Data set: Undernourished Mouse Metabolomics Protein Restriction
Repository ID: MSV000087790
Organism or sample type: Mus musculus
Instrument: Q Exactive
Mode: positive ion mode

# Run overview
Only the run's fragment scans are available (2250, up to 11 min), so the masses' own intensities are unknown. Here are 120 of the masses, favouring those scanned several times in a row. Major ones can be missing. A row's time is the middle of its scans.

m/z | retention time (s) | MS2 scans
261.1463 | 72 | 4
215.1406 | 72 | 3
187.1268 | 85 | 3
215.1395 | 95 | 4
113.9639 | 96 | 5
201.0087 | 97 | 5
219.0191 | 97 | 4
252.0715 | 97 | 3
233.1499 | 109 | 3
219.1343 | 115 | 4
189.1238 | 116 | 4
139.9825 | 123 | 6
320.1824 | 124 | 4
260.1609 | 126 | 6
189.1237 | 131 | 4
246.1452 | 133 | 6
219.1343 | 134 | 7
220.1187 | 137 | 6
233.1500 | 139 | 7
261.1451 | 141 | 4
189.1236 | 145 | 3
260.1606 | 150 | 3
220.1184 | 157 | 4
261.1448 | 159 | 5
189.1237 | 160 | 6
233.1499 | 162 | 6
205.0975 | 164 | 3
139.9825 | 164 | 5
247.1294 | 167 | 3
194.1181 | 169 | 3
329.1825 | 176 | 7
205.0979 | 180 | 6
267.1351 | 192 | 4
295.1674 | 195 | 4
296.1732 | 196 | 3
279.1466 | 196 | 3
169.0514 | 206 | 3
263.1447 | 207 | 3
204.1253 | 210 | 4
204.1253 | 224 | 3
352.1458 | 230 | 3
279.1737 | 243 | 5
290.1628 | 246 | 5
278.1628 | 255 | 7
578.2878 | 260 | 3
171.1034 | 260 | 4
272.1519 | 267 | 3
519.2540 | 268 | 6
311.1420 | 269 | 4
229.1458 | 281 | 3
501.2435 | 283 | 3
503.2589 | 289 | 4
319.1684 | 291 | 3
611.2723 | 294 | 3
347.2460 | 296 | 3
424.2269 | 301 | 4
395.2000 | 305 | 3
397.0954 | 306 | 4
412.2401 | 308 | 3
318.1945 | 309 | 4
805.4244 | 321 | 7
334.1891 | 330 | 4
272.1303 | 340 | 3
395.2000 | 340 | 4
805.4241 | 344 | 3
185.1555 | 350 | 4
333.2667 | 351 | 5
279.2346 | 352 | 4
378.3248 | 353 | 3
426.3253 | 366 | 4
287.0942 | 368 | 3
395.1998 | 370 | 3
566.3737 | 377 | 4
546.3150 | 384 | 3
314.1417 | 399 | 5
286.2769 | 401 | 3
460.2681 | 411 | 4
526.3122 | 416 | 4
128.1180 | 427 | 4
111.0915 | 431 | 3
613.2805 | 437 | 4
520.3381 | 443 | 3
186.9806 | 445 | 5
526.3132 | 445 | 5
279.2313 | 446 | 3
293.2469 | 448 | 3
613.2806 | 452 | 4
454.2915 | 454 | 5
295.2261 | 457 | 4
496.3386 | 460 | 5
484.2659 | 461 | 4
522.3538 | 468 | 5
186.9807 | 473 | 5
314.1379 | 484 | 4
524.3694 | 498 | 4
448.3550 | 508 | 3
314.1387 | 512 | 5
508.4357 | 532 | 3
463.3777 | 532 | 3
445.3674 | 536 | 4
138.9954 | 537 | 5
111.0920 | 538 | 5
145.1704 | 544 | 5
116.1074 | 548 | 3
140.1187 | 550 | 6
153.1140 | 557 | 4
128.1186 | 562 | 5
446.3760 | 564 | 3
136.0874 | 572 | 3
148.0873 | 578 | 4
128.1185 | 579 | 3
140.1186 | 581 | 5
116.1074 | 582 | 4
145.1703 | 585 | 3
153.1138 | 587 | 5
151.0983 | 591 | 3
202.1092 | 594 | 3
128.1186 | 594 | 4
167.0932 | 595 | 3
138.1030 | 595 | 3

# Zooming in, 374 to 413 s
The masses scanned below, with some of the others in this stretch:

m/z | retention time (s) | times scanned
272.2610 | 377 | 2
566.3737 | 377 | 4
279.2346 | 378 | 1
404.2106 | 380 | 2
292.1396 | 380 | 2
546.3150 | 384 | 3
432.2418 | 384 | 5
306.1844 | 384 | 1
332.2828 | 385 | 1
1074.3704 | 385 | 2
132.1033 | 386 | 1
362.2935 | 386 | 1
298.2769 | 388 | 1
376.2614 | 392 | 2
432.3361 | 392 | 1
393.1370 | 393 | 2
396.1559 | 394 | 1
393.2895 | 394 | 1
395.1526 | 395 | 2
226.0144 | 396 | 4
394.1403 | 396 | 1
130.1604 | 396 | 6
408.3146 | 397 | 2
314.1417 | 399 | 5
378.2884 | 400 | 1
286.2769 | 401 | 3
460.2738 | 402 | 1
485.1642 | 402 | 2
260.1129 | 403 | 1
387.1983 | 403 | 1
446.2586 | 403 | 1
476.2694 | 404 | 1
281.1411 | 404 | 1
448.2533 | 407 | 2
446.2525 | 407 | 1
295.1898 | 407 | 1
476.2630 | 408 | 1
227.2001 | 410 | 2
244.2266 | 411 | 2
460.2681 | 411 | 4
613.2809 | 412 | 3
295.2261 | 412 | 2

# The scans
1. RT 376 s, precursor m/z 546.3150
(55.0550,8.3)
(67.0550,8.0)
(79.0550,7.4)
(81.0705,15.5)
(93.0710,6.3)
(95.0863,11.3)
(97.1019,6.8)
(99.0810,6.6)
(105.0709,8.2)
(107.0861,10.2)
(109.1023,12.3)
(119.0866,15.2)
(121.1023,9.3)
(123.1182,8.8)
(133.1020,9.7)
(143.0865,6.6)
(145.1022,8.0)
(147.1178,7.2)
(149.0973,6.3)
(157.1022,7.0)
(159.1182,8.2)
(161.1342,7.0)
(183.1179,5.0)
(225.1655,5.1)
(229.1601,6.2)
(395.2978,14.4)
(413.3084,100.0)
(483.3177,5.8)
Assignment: Ion C27H48NO8S+, likely [M+NH4]+ of C27H44O8S; structure open. Likely class: Steroids and steroid derivatives.
Assigned peaks: 55.0550 = C4H7+; 67.0550 = C5H7+; 79.0550 = C6H7+; 81.0705 = C6H9+; 93.0710 = C7H9+; 95.0863 = C7H11+; 97.1019 = C7H13+; 99.0810 = C6H11O+; 105.0709 = C8H9+; 107.0861 = C8H11+; 109.1023 = C8H13+; 119.0866 = C9H11+; 121.1023 = C9H13+; 123.1182 = C9H15+; 133.1020 = C10H13+; 143.0865 = C11H11+; 145.1022 = C11H13+; 147.1178 = C11H15+; 149.0973 = C10H13O+; 157.1022 = C12H13+; 159.1182 = C12H15+; 183.1179 = C14H15+; 413.3084 = C24H45O3S+

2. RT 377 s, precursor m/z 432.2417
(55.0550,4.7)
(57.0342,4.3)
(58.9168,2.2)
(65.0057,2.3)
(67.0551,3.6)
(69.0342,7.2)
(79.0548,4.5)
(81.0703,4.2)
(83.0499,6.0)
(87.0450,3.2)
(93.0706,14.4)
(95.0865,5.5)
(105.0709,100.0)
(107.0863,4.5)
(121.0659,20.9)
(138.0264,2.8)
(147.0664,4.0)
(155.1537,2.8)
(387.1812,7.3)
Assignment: Tentative composition C24H34NO6+.
Assigned peaks: 55.0550 = C4H7+; 57.0342 = C3H5O+; 69.0342 = C4H5O+; 79.0548 = C6H7+; 81.0703 = C6H9+; 83.0499 = C5H7O+; 93.0706 = C7H9+; 95.0865 = C7H11+; 105.0709 = C8H9+; 107.0863 = C8H11+; 121.0659 = C8H9O+; 147.0664 = C6H11O4+; 387.1812 = C22H27O6+ (loss of C2H7N)

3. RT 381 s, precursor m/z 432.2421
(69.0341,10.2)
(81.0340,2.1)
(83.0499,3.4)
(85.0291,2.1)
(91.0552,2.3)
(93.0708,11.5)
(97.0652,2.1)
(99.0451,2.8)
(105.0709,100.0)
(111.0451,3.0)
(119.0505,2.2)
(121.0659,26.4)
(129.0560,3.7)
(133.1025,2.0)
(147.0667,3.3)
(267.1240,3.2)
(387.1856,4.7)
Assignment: Ion C24H34NO6+, likely [M+NH4]+ of C24H30O6; structure open. A better scan would help confirm this.
Assigned peaks: 69.0341 = C4H5O+; 93.0708 = C7H9+; 105.0709 = C8H9+; 121.0659 = C8H9O+
Chance of each structure for C24H30O6 [M+NH4]+: 8% Dimethyldibenzylidene sorbitol, Cc1ccc(C2OC3COC(c4ccc(C)c(C)c4)OC3C(C(O)CO)O2)cc1C; 6% Cc1ccc(C2OC3COC(c4ccc(C(C)C)cc4)OC3C(C(O)CO)O2)cc1 (in silico); 4% Cc1ccc(C2OC3COC(c4ccc(C)cc4C)OC3C(C(O)CO)O2)c(C)c1; 3% CCc1ccc(C2OC3COC(c4ccc(CC)cc4)OC3C(C(O)CO)O2)cc1; 79% other

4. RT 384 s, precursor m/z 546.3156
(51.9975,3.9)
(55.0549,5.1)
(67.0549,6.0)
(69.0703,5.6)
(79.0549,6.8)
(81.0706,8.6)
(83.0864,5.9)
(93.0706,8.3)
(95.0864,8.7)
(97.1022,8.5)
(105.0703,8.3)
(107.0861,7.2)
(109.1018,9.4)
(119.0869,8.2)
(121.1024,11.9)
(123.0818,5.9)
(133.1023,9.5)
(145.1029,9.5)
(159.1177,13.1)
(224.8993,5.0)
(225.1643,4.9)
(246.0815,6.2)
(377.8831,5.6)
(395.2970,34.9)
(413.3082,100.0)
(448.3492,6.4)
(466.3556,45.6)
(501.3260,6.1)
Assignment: Ion formula C27H48NO8S+; adduct and structure open. Likely class: Steroids and steroid derivatives.
Assigned peaks: 55.0549 = C4H7+; 67.0549 = C5H7+; 69.0703 = C5H9+; 79.0549 = C6H7+; 81.0706 = C6H9+; 83.0864 = C6H11+; 93.0706 = C7H9+; 95.0864 = C7H11+; 97.1022 = C7H13+; 105.0703 = C8H9+; 107.0861 = C8H11+; 109.1018 = C8H13+; 119.0869 = C9H11+; 121.1024 = C9H13+; 123.0818 = C8H11O+; 133.1023 = C10H13+; 159.1177 = C12H15+; 225.1643 = C17H21+; 246.0815 = C10H16NO4S+; 413.3082 = C24H45O3S+; 466.3556 = C27H48NO5+ (loss of SO3)

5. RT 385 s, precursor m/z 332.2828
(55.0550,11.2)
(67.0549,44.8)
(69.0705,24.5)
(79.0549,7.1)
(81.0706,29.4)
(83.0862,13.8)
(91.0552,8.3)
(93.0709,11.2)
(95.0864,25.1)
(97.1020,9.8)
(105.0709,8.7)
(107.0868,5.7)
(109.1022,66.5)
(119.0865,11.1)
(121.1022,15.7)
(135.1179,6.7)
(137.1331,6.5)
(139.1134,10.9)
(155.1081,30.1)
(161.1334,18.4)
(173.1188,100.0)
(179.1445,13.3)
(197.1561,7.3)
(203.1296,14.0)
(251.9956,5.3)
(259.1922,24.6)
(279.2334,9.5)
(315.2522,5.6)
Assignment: Ion C18H38NO4+, likely [M+NH4]+ of C18H34O4; structure open. Likely class: Fatty Acyls.
Assigned peaks: 55.0550 = C4H7+; 67.0549 = C5H7+; 69.0705 = C5H9+; 79.0549 = C6H7+; 81.0706 = C6H9+; 83.0862 = C6H11+; 91.0552 = C7H7+; 93.0709 = C7H9+; 95.0864 = C7H11+; 97.1020 = C7H13+; 105.0709 = C8H9+; 107.0868 = C8H11+; 109.1022 = C8H13+; 119.0865 = C9H11+; 121.1022 = C9H13+; 135.1179 = C10H15+; 137.1331 = C10H17+; 139.1134 = C9H15O+; 155.1081 = C9H15O2+; 161.1334 = C12H17+; 173.1188 = C9H17O3+; 179.1445 = C12H19O+; 203.1296 = C10H19O4+; 259.1922 = C14H27O4+ (loss of C4H11N); 279.2334 = C18H31O2+ (loss of 2 H2O + NH3); 315.2522 = C18H35O4+ (loss of NH3)

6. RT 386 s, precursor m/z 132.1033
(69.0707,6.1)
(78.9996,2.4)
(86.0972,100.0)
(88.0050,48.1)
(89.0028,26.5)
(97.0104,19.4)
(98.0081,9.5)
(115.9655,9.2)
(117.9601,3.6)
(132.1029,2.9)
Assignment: Tentative composition C6H14NO2+. A better scan would help confirm this.
Assigned peaks: 69.0707 = C5H9+ (loss of CH5NO2); 86.0972 = C5H12N+ (loss of CH2O2); 132.1029 = C6H14NO2+ precursor

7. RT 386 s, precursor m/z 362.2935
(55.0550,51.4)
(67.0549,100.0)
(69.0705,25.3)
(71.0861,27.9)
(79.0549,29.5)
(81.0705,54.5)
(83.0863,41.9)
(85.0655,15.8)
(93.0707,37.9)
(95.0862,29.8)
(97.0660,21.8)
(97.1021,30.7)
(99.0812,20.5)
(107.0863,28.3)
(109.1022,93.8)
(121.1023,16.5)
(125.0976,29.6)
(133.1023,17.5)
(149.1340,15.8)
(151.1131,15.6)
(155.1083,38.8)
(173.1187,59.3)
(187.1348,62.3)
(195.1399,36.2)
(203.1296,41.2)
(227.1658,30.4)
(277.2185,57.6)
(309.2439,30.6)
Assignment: Ion C19H40NO5+, likely [M+NH4]+ of C19H36O5; structure open. Likely class: Fatty Acyls. A better scan would help confirm this.
Assigned peaks: 55.0550 = C4H7+; 67.0549 = C5H7+; 69.0705 = C5H9+; 71.0861 = C5H11+; 79.0549 = C6H7+; 81.0705 = C6H9+; 83.0863 = C6H11+; 85.0655 = C5H9O+; 93.0707 = C7H9+; 95.0862 = C7H11+; 97.0660 = C6H9O+; 97.1021 = C7H13+; 99.0812 = C6H11O+; 107.0863 = C8H11+; 109.1022 = C8H13+; 121.1023 = C9H13+; 125.0976 = C8H13O+; 133.1023 = C10H13+; 149.1340 = C11H17+; 151.1131 = C10H15O+; 155.1083 = C9H15O2+; 173.1187 = C9H17O3+; 187.1348 = C10H19O3+; 195.1399 = C12H19O2+; 203.1296 = C10H19O4+; 277.2185 = C18H29O2+; 309.2439 = C19H33O3+ (loss of 2 H2O + NH3)

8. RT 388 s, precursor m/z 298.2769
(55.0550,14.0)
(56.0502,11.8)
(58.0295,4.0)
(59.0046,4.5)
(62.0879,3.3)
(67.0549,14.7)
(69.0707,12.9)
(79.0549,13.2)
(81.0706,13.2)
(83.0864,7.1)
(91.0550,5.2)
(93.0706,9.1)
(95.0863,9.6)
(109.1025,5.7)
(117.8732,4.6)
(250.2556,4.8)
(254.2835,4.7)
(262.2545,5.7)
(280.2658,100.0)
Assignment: Tentative composition C18H36NO2+. A better scan would help confirm this.
Assigned peaks: 55.0550 = C4H7+; 56.0502 = C3H6N+; 67.0549 = C5H7+; 69.0707 = C5H9+; 79.0549 = C6H7+; 81.0706 = C6H9+; 83.0864 = C6H11+; 91.0550 = C7H7+; 93.0706 = C7H9+; 95.0863 = C7H11+; 109.1025 = C8H13+; 250.2556 = C17H32N+ (loss of CH4O2); 254.2835 = C17H36N+ (loss of CO2); 262.2545 = C18H32N+ (loss of 2 H2O); 280.2658 = C18H34NO+ (loss of H2O)

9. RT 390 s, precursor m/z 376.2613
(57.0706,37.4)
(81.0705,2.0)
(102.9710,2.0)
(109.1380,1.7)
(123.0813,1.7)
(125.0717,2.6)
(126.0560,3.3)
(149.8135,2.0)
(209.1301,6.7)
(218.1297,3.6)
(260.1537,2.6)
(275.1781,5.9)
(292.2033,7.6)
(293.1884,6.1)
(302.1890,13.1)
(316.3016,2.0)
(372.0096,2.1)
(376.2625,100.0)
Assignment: Likely CC(C)(C)C(=O)Nc1cc(NC(=O)C(C)(C)C)cc(NC(=O)C(C)(C)C)c1 (C21H33N3O3, [M+H]+). Likely class: Benzene and substituted derivatives.
Assigned peaks: 57.0706 = C4H9+; 81.0705 = C6H9+; 123.0813 = C8H11O+; 125.0717 = C6H9N2O+; 126.0560 = C6H8NO2+; 209.1301 = C11H17N2O2+; 218.1297 = C12H16N3O+; 275.1781 = C16H23N2O2+; 302.1890 = C17H24N3O2+ (loss of C4H10O); 376.2625 = C21H34N3O3+ precursor
Chance of each structure for C21H33N3O3 [M+H]+: 74% CC(C)(C)C(=O)Nc1cc(NC(=O)C(C)(C)C)cc(NC(=O)C(C)(C)C)c1; 26% other

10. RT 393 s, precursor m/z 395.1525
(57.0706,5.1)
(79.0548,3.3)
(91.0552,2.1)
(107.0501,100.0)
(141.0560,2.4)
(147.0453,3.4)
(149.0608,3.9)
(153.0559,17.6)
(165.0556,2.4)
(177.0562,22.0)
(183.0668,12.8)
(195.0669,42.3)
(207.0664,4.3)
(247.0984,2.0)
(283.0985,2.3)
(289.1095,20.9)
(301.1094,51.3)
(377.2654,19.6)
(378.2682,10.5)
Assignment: Tentative composition C23H23O6+. A better scan would help confirm this.
Assigned peaks: 57.0706 = C4H9+; 107.0501 = C7H7O+; 153.0559 = C8H9O3+; 177.0562 = C10H9O3+; 183.0668 = C9H11O4+; 195.0669 = C10H11O4+; 207.0664 = C11H11O4+; 289.1095 = C16H17O5+; 301.1094 = C17H17O5+ (loss of C6H6O)

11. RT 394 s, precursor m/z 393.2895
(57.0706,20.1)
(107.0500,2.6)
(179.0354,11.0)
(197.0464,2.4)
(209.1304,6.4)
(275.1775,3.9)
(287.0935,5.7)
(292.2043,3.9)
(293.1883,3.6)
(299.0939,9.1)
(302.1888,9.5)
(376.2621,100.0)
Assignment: Comes out with scan 9, and the two masses fit one molecule, C21H33N3O3, as [M+H]+ there and [M+NH4]+ here. [M+NH4]+ of C21H33N3O3; best candidate, uncertain: CC(C)(C)C(=O)Nc1cc(NC(=O)C(C)(C)C)cc(NC(=O)C(C)(C)C)c1. Likely class: Benzene and substituted derivatives. A better scan would help confirm this.
Assigned peaks: 57.0706 = C4H9+; 376.2621 = C21H34N3O3+ (loss of NH3)
Chance of each structure for C21H33N3O3 [M+NH4]+: 50% CC(C)(C)C(=O)Nc1cc(NC(=O)C(C)(C)C)cc(NC(=O)C(C)(C)C)c1; 50% other

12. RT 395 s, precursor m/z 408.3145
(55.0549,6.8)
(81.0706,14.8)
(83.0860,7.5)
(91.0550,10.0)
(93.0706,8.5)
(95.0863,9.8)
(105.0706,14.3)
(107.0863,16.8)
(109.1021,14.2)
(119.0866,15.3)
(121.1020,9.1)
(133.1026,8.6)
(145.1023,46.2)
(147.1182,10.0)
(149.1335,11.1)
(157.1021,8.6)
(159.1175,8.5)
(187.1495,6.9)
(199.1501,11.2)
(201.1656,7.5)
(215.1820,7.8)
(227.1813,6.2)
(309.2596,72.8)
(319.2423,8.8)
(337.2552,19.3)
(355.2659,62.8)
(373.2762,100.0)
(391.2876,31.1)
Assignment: [M+NH4]+ of C24H38O4; best candidate, uncertain: 12-Ketolithocholic acid, CC(CCC(=O)O)C1CCC2C3CCC4CC(O)CCC4(C)C3CC(=O)C12C. Likely class: Steroids and steroid derivatives. A better scan would help confirm this.
Assigned peaks: 55.0549 = C4H7+; 81.0706 = C6H9+; 83.0860 = C6H11+; 91.0550 = C7H7+; 93.0706 = C7H9+; 95.0863 = C7H11+; 105.0706 = C8H9+; 107.0863 = C8H11+; 109.1021 = C8H13+; 119.0866 = C9H11+; 121.1020 = C9H13+; 133.1026 = C10H13+; 145.1023 = C11H13+; 147.1182 = C11H15+; 149.1335 = C11H17+; 157.1021 = C12H13+; 159.1175 = C12H15+; 187.1495 = C14H19+; 199.1501 = C15H19+; 201.1656 = C15H21+; 215.1820 = C16H23+; 309.2596 = C23H33+; 319.2423 = C24H31+; 337.2552 = C24H33O+; 355.2659 = C24H35O2+ (loss of 2 H2O + NH3); 373.2762 = C24H37O3+ (loss of H2O + NH3); 391.2876 = C24H39O4+ (loss of NH3)
Chance of each structure for C24H38O4 [M+NH4]+: 56% 12-Ketolithocholic acid, CC(CCC(=O)O)C1CCC2C3CCC4CC(O)CCC4(C)C3CC(=O)C12C; 5% 3a,7k-chenodeoxy-cholic-acid, CC(CCC(=O)O)C1CCC2C3C(=O)CC4CC(O)CCC4(C)C3CCC12C; 3% 3beta-Hydroxy-11-oxo-5beta-cholan-24-oic Acid, CC(CCC(=O)O)C1CCC2C3CCC4CC(O)CCC4(C)C3C(=O)CC12C; 3% CC(CCC(=O)O)C1CCC2C3CC(=O)C4CC(O)CCC4(C)C3CCC12C; 33% other

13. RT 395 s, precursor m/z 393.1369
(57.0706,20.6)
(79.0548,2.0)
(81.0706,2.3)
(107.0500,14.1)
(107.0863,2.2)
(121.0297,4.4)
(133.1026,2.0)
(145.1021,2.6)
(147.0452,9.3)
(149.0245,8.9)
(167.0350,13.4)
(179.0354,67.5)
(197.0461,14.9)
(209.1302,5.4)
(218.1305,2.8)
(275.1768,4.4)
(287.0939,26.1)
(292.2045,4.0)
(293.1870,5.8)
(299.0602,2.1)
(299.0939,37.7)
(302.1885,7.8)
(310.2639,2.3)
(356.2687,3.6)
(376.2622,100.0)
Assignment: Ion formula C23H21O6+; adduct and structure open.
Assigned peaks: 57.0706 = C4H9+; 107.0500 = C7H7O+; 121.0297 = C7H5O2+; 147.0452 = C9H7O2+; 149.0245 = C8H5O3+; 167.0350 = C8H7O4+; 179.0354 = C9H7O4+; 197.0461 = C9H9O5+; 287.0939 = C16H15O5+; 299.0939 = C17H15O5+ (loss of C6H6O)

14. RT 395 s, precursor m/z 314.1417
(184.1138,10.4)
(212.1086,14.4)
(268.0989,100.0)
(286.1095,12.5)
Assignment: [M+H]+ of C18H19NO4; best candidate, uncertain: Coumarin 314, CCOC(=O)c1cc2cc3c4c(c2oc1=O)CCCN4CCC3. A better scan would help confirm this.
Assigned peaks: 184.1138 = C13H14N+; 212.1086 = C14H14NO+; 268.0989 = C16H14NO3+ (loss of C2H6O); 286.1095 = C16H16NO4+ (loss of C2H4)
Chance of each structure for C18H19NO4 [M+H]+: 67% Coumarin 314, CCOC(=O)c1cc2cc3c4c(c2oc1=O)CCCN4CCC3; 33% other

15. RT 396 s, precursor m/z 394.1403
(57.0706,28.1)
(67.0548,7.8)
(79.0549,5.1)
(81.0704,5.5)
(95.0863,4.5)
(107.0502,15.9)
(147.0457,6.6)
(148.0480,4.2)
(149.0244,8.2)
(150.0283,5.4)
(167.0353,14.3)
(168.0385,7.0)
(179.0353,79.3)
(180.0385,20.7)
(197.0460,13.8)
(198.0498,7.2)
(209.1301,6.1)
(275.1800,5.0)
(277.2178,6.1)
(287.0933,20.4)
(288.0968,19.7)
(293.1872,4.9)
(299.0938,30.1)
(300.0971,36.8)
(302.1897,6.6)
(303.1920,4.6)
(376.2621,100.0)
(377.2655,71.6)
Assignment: Tentative composition C23H21O6+. The selected precursor is its M+1 isotope peak.

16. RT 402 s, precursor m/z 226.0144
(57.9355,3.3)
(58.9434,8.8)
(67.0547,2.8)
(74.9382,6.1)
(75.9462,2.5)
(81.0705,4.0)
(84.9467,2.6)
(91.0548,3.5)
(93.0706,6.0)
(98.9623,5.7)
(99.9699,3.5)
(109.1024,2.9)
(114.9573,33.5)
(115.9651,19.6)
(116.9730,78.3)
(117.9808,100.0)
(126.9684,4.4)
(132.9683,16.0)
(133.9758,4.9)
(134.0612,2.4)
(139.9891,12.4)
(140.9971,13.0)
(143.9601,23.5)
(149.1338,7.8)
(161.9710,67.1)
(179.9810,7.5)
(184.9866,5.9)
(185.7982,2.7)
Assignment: Likely inorganic or metal-containing ion.

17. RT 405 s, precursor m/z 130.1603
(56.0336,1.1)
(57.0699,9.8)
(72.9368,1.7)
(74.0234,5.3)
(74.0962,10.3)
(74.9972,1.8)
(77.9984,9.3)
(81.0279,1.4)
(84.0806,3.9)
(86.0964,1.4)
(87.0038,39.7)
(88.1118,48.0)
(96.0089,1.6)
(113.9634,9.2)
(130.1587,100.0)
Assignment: Tentative composition C8H20N+. Likely class: Organonitrogen compounds. A better scan would help confirm this.
Assigned peaks: 57.0699 = C4H9+ (loss of C4H11N); 74.0962 = C4H12N+ (loss of C4H8); 88.1118 = C5H14N+ (loss of C3H6); 130.1587 = C8H20N+ precursor

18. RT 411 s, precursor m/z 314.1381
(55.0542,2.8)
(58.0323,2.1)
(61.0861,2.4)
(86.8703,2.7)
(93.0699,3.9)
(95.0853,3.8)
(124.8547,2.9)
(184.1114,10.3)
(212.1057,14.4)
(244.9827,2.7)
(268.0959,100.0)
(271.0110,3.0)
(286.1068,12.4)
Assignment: [M+H]+ of C18H19NO4; best candidate, uncertain: Coumarin 314, CCOC(=O)c1cc2cc3c4c(c2oc1=O)CCCN4CCC3. Likely class: Coumarins and derivatives.
Assigned peaks: 184.1114 = C13H14N+; 212.1057 = C14H14NO+; 268.0959 = C16H14NO3+ (loss of C2H6O); 286.1068 = C16H16NO4+ (loss of C2H4)
Chance of each structure for C18H19NO4 [M+H]+: 52% Coumarin 314, CCOC(=O)c1cc2cc3c4c(c2oc1=O)CCCN4CCC3; 48% other

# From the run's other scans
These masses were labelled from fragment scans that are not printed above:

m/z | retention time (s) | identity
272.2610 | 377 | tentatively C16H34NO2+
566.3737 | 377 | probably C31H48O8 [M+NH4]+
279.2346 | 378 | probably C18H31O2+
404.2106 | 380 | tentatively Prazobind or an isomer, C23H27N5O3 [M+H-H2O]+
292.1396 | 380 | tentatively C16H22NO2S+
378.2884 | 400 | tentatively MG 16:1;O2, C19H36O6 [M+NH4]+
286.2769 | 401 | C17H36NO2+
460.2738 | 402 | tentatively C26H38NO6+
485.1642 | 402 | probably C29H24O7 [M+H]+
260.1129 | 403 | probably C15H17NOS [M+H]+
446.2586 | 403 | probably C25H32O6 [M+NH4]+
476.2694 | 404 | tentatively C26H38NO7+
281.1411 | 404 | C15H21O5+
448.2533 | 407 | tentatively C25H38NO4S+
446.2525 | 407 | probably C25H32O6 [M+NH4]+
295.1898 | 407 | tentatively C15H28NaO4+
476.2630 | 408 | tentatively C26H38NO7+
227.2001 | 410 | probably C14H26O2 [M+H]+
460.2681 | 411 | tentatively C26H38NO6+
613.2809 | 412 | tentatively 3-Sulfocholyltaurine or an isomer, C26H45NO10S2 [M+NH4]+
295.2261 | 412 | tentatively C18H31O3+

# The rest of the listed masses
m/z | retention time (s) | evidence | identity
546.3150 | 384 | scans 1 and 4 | probably C27H44O8S [M+NH4]+
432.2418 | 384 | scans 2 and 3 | probably C24H30O6 [M+NH4]+
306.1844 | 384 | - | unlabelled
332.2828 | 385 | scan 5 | probably C18H34O4 [M+NH4]+
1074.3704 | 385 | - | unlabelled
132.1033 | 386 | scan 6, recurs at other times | tentatively C6H14NO2+ (perhaps background, or a peak's tail)
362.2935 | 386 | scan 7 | probably C19H36O5 [M+NH4]+
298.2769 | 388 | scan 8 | tentatively C18H36NO2+
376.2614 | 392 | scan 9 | likely CC(C)(C)C(=O)Nc1cc(NC(=O)C(C)(C)C)cc(NC(=O)C(C)(C)C)c1, C21H33N3O3 [M+H]+, usually a lab contaminant
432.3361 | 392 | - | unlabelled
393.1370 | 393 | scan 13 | C23H21O6+
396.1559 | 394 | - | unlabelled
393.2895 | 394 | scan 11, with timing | probably [M+NH4]+ of the molecule that gives 376.2614 (C21H33N3O3), usually a lab contaminant
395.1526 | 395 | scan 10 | tentatively C23H23O6+
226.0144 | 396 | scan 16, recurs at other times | probably an inorganic or metal-containing ion (perhaps background, or a peak's tail)
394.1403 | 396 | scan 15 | perhaps an isotope peak of C23H21O6+
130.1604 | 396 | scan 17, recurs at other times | tentatively C8H20N+ (perhaps background, or a peak's tail)
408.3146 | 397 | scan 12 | tentatively 12-Ketolithocholic acid, C24H38O4 [M+NH4]+
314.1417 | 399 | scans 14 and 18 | tentatively Coumarin 314, C18H19NO4 [M+H]+, usually a lab contaminant
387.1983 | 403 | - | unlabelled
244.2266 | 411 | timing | probably [M+NH4]+ of the molecule that gives 227.2001 (C14H26O2)

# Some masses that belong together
- At 392 s, 2 masses probably come from one molecule, likely CC(C)(C)C(=O)Nc1cc(NC(=O)C(C)(C)C)cc(NC(=O)C(C)(C)C)c1 (C21H33N3O3), usually a lab contaminant: 376.2614 [M+H]+ and 393.2895 [M+NH4]+.
- At 410 s, 2 masses probably come from one molecule, C14H26O2: 227.2001 [M+H]+ and 244.2266 [M+NH4]+.